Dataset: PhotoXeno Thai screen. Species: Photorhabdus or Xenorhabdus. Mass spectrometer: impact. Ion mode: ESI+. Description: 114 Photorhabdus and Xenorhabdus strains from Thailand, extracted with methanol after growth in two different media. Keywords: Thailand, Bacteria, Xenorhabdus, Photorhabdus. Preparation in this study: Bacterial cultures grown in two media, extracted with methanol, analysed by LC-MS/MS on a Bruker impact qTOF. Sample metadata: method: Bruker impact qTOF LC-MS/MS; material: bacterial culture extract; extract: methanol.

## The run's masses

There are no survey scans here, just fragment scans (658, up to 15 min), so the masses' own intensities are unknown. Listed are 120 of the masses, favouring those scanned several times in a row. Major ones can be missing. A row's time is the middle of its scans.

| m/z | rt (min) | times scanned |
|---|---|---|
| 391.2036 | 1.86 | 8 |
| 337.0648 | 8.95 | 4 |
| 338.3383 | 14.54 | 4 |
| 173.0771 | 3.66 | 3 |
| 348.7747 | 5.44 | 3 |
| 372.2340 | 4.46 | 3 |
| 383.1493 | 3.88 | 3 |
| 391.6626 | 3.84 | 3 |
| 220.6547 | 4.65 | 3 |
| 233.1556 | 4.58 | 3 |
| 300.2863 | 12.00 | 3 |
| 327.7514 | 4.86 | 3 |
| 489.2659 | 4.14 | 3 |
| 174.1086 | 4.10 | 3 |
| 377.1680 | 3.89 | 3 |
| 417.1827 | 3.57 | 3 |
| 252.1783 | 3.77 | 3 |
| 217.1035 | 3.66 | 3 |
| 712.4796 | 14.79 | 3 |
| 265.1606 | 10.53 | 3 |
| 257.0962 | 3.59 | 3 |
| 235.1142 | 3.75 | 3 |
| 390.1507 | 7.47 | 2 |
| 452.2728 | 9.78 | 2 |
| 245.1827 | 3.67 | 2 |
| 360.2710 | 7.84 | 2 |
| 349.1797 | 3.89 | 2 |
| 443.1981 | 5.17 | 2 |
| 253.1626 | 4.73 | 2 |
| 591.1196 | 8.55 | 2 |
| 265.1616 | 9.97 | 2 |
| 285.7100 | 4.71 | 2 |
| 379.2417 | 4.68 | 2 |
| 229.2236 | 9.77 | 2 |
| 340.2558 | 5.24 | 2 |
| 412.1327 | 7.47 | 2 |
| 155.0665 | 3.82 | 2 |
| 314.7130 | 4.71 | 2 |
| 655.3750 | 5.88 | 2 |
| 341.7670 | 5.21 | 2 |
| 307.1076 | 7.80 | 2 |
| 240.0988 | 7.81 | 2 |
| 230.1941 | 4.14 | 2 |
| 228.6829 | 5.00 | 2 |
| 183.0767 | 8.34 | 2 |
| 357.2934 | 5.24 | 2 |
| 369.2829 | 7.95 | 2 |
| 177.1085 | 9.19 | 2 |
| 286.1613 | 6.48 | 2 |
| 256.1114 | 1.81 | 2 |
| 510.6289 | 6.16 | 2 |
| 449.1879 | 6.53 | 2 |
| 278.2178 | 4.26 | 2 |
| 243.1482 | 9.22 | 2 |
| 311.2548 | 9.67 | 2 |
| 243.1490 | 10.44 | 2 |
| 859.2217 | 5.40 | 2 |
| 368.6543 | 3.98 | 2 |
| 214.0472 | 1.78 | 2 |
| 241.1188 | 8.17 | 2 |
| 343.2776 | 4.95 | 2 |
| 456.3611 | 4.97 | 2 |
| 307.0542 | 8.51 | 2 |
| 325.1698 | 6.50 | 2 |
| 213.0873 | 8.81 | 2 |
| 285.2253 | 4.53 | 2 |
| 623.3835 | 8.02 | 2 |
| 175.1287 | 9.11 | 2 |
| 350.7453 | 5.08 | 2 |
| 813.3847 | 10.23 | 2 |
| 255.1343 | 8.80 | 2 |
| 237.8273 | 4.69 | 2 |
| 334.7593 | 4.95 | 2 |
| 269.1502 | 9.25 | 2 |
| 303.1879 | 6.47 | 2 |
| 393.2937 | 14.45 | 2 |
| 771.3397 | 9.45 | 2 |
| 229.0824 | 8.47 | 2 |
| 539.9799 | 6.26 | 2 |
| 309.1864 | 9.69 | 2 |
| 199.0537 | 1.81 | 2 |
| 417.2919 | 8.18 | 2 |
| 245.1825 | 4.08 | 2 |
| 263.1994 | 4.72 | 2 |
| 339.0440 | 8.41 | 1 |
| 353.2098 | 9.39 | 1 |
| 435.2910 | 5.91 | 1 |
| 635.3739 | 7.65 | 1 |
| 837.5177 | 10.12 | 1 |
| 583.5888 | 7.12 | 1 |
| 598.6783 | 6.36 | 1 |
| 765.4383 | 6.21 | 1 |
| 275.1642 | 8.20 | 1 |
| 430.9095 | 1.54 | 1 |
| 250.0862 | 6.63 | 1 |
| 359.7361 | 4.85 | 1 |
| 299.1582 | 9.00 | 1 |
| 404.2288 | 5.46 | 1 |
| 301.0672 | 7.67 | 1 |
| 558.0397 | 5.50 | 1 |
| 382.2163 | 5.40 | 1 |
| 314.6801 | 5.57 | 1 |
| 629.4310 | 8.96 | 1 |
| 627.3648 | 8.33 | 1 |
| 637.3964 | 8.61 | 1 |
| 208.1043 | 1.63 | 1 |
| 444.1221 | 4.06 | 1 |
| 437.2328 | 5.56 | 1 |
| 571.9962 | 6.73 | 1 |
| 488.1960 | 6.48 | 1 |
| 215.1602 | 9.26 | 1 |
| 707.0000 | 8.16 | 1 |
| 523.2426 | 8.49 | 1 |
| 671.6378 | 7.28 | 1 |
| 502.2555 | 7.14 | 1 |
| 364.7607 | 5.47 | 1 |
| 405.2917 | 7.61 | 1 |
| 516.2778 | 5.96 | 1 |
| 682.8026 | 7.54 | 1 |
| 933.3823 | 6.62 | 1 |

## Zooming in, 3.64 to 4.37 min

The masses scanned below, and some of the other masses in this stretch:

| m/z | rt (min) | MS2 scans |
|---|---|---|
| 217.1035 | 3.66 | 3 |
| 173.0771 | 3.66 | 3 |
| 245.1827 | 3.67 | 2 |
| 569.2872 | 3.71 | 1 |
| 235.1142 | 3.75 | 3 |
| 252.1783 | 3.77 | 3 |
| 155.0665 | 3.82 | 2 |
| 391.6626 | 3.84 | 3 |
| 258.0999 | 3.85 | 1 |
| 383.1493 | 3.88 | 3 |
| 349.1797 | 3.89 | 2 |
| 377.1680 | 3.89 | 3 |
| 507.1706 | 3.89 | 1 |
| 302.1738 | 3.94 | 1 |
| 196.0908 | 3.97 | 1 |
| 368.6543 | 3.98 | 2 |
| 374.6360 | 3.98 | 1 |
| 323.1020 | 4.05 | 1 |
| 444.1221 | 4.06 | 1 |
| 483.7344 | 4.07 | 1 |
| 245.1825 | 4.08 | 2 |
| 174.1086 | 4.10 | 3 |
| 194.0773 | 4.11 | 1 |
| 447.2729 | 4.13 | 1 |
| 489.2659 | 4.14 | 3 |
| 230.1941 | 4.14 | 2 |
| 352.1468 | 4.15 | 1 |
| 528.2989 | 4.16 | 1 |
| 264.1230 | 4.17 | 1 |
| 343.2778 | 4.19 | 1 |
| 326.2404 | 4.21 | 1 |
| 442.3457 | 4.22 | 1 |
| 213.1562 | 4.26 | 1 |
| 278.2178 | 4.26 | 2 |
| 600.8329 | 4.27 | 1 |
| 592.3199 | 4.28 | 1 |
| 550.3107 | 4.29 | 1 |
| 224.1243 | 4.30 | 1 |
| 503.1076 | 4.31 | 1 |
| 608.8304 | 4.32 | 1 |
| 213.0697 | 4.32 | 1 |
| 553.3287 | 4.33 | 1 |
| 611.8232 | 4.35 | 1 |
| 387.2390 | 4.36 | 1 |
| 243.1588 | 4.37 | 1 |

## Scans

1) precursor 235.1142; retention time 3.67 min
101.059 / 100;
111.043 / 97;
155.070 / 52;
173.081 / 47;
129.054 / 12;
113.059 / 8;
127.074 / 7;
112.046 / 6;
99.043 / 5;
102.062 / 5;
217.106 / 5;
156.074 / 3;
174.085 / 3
Ion formula probably C9H16N4NaO2+. This ion alone may not settle the call.
Peaks: 217.106 C9H14N4NaO+ loss of H2O; 127.074 C7H11O2+ loss of C2H5N4Na; 113.059 C6H9O2+ loss of C3H7N4Na; 111.043 C6H7O2+ loss of C3H9N4Na; 101.059 C5H9O2+ loss of C4H7N4Na

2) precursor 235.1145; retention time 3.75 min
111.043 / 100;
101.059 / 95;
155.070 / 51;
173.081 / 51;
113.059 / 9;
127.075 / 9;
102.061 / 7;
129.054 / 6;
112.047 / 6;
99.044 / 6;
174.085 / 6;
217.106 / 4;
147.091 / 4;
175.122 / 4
Ion formula probably C9H16N4NaO2+. This ion alone may not settle the call.
Peaks: 217.106 C9H14N4NaO+ loss of H2O; 147.091 C9H11N2+; 127.075 C7H11O2+ loss of C2H5N4Na; 113.059 C6H9O2+ loss of C3H7N4Na; 111.043 C6H7O2+ loss of C3H9N4Na; 101.059 C5H9O2+ loss of C4H7N4Na; 99.044 C5H7O2+ loss of C4H9N4Na

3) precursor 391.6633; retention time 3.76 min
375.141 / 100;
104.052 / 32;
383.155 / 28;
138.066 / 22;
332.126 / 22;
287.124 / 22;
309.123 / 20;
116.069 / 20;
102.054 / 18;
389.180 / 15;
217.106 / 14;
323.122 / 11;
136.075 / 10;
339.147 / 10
Low-mass fragments fit 116.069 C5H10NO2+, 102.054 C4H8NO2+.

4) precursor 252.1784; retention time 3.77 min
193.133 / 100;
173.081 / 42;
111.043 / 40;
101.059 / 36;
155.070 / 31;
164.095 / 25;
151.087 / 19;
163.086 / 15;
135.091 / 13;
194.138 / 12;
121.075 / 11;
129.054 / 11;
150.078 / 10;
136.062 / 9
Ion formula probably C12H22N5O+. A better scan would help confirm this.
Possible structures for C12H21N5O [M+H]+ (probability): CC(C)C1C(=O)C(CCCNC(=N)N)=NC=C1N 12%; CCC(C)c1ncc(CCCNC(=N)N)[nH]c1=O (in silico) 5%; Arglecin, CC(C)Cc1ncc(CCCNC(=N)N)[nH]c1=O 4%; not listed 79%
Peaks: 193.133 C11H17N2O+ loss of CH5N3; 163.086 C9H11N2O+ loss of C3H11N3; 151.087 C8H11N2O+ loss of C4H11N3; 136.062 C5H6N5+ loss of C7H16O; 135.091 C8H11N2+ loss of C4H11N3O; 121.075 C7H9N2+ loss of C5H13N3O

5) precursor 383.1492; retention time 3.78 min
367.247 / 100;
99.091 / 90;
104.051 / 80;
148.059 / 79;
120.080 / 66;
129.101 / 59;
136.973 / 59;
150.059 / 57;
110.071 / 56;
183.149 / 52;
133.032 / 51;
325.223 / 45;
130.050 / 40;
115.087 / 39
Low-mass fragments fit 115.087 C5H11N2O+, 99.091 C5H11N2+.

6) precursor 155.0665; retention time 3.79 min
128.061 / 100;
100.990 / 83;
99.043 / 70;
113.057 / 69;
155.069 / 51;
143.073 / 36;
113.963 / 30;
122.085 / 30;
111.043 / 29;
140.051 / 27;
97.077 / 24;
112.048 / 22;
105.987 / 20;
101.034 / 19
Precursor loses C2H2O to 113.057, 3 H2O to 101.034.

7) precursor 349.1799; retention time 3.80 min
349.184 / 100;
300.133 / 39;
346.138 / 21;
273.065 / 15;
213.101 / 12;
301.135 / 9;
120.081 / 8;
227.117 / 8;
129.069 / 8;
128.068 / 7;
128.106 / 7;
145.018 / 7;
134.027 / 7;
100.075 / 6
Unassigned.

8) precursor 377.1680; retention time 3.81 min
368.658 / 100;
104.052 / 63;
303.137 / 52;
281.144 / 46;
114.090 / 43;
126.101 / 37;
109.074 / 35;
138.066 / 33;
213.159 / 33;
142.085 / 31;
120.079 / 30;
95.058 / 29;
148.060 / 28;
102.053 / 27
Low-mass fragments fit 102.053 C4H8NO2+.

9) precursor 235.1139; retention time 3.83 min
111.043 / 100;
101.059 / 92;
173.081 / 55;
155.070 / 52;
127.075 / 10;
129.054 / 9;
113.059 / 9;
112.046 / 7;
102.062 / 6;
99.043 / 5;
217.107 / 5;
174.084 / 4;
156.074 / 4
Ion formula probably C9H16N4NaO2+. This ion alone may not settle the call.
Peaks: 217.107 C9H14N4NaO+ loss of H2O; 127.075 C7H11O2+ loss of C2H5N4Na; 113.059 C6H9O2+ loss of C3H7N4Na; 111.043 C6H7O2+ loss of C3H9N4Na; 101.059 C5H9O2+ loss of C4H7N4Na

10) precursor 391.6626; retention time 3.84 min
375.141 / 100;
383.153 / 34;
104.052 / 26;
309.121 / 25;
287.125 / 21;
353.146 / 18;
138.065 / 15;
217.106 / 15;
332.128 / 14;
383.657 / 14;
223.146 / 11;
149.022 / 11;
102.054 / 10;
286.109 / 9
Low-mass fragments fit 102.054 C4H8NO2+.

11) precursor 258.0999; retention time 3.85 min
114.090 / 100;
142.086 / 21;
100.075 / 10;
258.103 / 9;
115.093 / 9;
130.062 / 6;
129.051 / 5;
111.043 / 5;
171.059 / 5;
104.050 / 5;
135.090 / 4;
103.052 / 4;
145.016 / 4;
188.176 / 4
Unassigned.

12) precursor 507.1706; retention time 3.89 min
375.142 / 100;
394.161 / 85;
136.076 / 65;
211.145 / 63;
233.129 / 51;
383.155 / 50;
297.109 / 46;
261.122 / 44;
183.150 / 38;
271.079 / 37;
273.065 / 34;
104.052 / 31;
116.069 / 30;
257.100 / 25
Ranked ion formulas (unconfirmed): C25H28N2NaO8+ 0.17; C22H27N4O10+ 0.09. Low-mass fragments fit 116.069 C5H10NO2+.

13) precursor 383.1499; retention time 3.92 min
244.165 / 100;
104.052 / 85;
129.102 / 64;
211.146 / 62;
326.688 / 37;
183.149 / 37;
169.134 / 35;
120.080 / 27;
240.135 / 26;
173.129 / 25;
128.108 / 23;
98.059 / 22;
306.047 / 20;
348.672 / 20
Unassigned.

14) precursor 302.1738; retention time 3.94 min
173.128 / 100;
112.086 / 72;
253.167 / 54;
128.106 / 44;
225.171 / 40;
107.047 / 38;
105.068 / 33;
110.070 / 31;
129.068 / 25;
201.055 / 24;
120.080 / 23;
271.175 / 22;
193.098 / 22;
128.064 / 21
Ion formula probably C18H24NO3+.
Peaks: 201.055 C12H9O3+ loss of C6H15N; 129.068 C10H9+ loss of C8H15NO3; 128.106 C7H14NO+ loss of C11H10O2; 120.080 C8H10N+ loss of C10H14O3; 107.047 C7H7O+ loss of C11H17NO2; 105.068 C8H9+ loss of C10H15NO3

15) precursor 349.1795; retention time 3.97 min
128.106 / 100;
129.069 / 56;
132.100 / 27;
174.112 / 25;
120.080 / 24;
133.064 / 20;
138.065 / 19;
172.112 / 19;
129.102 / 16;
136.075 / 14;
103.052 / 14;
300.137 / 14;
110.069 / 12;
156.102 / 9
Unassigned.

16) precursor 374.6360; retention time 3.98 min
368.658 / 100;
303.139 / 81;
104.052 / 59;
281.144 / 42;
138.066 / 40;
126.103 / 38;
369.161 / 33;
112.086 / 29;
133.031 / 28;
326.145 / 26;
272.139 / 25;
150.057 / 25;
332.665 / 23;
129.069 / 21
Unassigned.

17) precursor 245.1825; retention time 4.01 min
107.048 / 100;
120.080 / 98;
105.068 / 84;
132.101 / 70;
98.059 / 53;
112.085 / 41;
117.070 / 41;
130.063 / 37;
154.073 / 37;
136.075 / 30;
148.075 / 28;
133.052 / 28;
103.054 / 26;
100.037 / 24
Ranked ion formulas (unconfirmed): C12H25N2O3+ 0.09.

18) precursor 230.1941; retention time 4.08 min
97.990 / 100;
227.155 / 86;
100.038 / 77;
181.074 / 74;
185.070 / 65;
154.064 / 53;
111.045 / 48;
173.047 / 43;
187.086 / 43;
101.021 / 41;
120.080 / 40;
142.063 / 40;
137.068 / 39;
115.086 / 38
No confident match or formula.

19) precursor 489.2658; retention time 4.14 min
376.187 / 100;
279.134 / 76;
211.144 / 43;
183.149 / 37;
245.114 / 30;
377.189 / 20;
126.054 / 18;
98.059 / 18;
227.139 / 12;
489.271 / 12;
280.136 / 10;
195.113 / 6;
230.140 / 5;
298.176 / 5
C25H37N4O6+; most likely C25H36N4O6 as [M+H]+. No structure assigned.
Possible structures for C25H36N4O6 [M+H]+ (probability): CCC(C)C(N)C(=O)N1CCCC1C(=O)N1CCCC1C(=O)NC(Cc1ccc(O)cc1)C(=O)O (in silico) 7%; CC(C)CC(N)C(=O)N1CCCC1C(=O)N1CCCC1C(=O)NC(Cc1ccc(O)cc1)C(=O)O (in silico) 5%; not listed 88%
Peaks: 489.271 precursor; 227.139 C11H19N2O3+; 211.144 C11H19N2O2+; 195.113 C10H15N2O2+; 183.149 C10H19N2O+; 126.054 C6H8NO2+; 98.059 C5H8NO+

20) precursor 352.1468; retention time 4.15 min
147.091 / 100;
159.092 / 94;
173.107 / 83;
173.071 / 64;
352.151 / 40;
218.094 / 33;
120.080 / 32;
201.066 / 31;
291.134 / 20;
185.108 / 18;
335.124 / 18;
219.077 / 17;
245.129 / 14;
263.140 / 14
[M+H]+ of C16H21N3O6; best candidate, uncertain: Cc1cc2nc(C(N)=O)c(=O)n(CC(O)C(O)C(O)CO)c2cc1C.
Possible structures for C16H21N3O6 [M+H]+ (probability): Cc1cc2nc(C(N)=O)c(=O)n(CC(O)C(O)C(O)CO)c2cc1C 60%; Cc1ccc2nc(C(N)=O)c(=O)n(CC(O)C(O)C(O)CO)c2c1C 8%; not listed 32%
Peaks: 352.151 precursor; 335.124 C16H19N2O6+ loss of NH3; 291.134 C15H19N2O4+ loss of CH3NO2; 263.140 C14H19N2O3+ loss of C2H3NO3; 245.129 C14H17N2O2+ loss of C2H5NO4; 219.077 C11H11N2O3+ loss of C5H11NO3; 201.066 C11H9N2O2+ loss of C5H13NO4; 185.108 C12H13N2+ loss of C4H9NO6; 173.107 C11H13N2+ loss of C5H9NO6; 173.071 C10H9N2O+ loss of C6H13NO5; 159.092 C10H11N2+ loss of C6H11NO6; 147.091 C9H11N2+; 120.080 C8H10N+

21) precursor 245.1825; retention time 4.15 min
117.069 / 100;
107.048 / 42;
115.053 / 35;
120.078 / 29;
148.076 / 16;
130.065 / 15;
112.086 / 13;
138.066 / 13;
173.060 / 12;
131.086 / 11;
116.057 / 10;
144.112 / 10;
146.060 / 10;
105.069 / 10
Ion formula probably C12H25N2O3+. May be an in-source fragment.
Peaks: 131.086 C10H11+; 130.065 C9H8N+; 120.078 C8H10N+; 117.069 C9H9+; 115.053 C9H7+; 107.048 C7H7O+; 105.069 C8H9+

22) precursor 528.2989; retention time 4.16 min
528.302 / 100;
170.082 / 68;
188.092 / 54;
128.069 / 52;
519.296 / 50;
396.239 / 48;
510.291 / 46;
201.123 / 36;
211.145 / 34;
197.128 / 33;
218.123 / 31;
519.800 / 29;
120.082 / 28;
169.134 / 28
Precursor loses H2O to 510.291. Low-mass fragments fit 169.134 C9H17N2O+.

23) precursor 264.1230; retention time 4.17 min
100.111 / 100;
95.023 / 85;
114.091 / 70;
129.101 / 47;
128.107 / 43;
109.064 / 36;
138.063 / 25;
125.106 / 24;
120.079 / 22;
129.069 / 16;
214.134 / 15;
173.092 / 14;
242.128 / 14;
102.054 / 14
Low-mass fragments fit 102.054 C4H8NO2+, 100.111 C6H14N+.

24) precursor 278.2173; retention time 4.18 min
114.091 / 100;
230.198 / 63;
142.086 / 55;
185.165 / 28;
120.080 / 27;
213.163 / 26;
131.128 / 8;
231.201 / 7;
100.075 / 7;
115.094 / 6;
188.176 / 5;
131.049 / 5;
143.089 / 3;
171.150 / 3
Ranked ion formulas (unconfirmed): C11H28N5O3+ 0.09. Low-mass fragments fit 131.128 C5H15N4+.

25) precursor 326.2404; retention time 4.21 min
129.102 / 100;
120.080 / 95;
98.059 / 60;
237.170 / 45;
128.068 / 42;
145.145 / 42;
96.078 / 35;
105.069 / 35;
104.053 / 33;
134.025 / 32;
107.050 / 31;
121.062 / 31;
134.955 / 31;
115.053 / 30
Ranked ion formulas (unconfirmed): C17H32N3O3+ 0.24. Low-mass fragments fit 145.145 C6H17N4+.

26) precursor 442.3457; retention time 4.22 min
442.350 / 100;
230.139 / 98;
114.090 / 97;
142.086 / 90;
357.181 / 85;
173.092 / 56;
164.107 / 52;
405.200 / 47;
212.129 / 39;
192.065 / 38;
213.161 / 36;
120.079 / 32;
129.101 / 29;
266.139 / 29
No annotation.

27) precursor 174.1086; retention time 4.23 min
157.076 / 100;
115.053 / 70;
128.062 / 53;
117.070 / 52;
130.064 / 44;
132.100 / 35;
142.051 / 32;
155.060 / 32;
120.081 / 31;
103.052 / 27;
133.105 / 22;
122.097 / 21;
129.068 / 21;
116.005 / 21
Precursor loses C2H2O to 132.100.

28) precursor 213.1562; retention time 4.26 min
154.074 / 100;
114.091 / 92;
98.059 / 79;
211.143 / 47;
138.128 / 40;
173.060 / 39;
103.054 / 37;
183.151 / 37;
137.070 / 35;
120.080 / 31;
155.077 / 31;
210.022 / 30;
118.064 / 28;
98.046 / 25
Ion formula C11H21N2O2+; adduct and structure open. A better scan would help confirm this.

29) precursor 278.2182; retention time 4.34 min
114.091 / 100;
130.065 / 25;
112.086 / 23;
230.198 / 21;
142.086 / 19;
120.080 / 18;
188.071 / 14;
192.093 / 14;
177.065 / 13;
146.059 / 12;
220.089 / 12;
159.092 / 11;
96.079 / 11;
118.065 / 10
Not annotated.

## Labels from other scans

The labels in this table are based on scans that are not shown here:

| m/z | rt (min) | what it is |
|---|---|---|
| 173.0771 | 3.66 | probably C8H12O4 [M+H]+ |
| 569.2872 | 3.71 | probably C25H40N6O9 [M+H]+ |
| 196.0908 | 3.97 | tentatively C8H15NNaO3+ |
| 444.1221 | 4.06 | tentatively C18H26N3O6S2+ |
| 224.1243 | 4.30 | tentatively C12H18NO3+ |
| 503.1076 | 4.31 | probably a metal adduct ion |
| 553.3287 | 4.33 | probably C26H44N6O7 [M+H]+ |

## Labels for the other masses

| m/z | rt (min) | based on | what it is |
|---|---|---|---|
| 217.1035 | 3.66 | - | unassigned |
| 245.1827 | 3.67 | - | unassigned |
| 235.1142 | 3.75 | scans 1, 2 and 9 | tentatively C9H16N4NaO2+ |
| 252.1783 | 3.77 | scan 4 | tentatively C12H22N5O+ |
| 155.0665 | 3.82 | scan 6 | unassigned |
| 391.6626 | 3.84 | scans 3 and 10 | unassigned |
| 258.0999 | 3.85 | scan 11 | unassigned |
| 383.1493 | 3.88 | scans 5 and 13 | unassigned |
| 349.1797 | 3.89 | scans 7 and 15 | unassigned |
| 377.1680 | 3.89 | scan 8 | unassigned |
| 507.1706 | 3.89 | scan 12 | unassigned |
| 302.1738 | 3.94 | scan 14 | tentatively C18H24NO3+ |
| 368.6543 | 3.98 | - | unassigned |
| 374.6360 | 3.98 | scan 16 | unassigned |
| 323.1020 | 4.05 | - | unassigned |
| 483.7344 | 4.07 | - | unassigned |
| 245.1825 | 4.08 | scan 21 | tentatively C12H25N2O3+ |
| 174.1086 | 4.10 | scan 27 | unassigned |
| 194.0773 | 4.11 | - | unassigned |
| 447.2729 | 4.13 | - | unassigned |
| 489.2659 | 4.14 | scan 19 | probably C25H36N4O6 [M+H]+ |
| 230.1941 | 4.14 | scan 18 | unassigned |
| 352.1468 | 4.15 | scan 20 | tentatively Cc1cc2nc(C(N)=O)c(=O)n(CC(O)C(O)C(O)CO)c2cc1C, C16H21N3O6 [M+H]+ |
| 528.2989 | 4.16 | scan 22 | unassigned |
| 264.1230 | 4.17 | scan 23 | unassigned |
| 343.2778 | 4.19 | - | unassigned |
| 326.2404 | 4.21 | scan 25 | unassigned |
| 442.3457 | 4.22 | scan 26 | unassigned |
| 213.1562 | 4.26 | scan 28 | probably C11H21N2O2+ |
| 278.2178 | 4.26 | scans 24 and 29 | unassigned |
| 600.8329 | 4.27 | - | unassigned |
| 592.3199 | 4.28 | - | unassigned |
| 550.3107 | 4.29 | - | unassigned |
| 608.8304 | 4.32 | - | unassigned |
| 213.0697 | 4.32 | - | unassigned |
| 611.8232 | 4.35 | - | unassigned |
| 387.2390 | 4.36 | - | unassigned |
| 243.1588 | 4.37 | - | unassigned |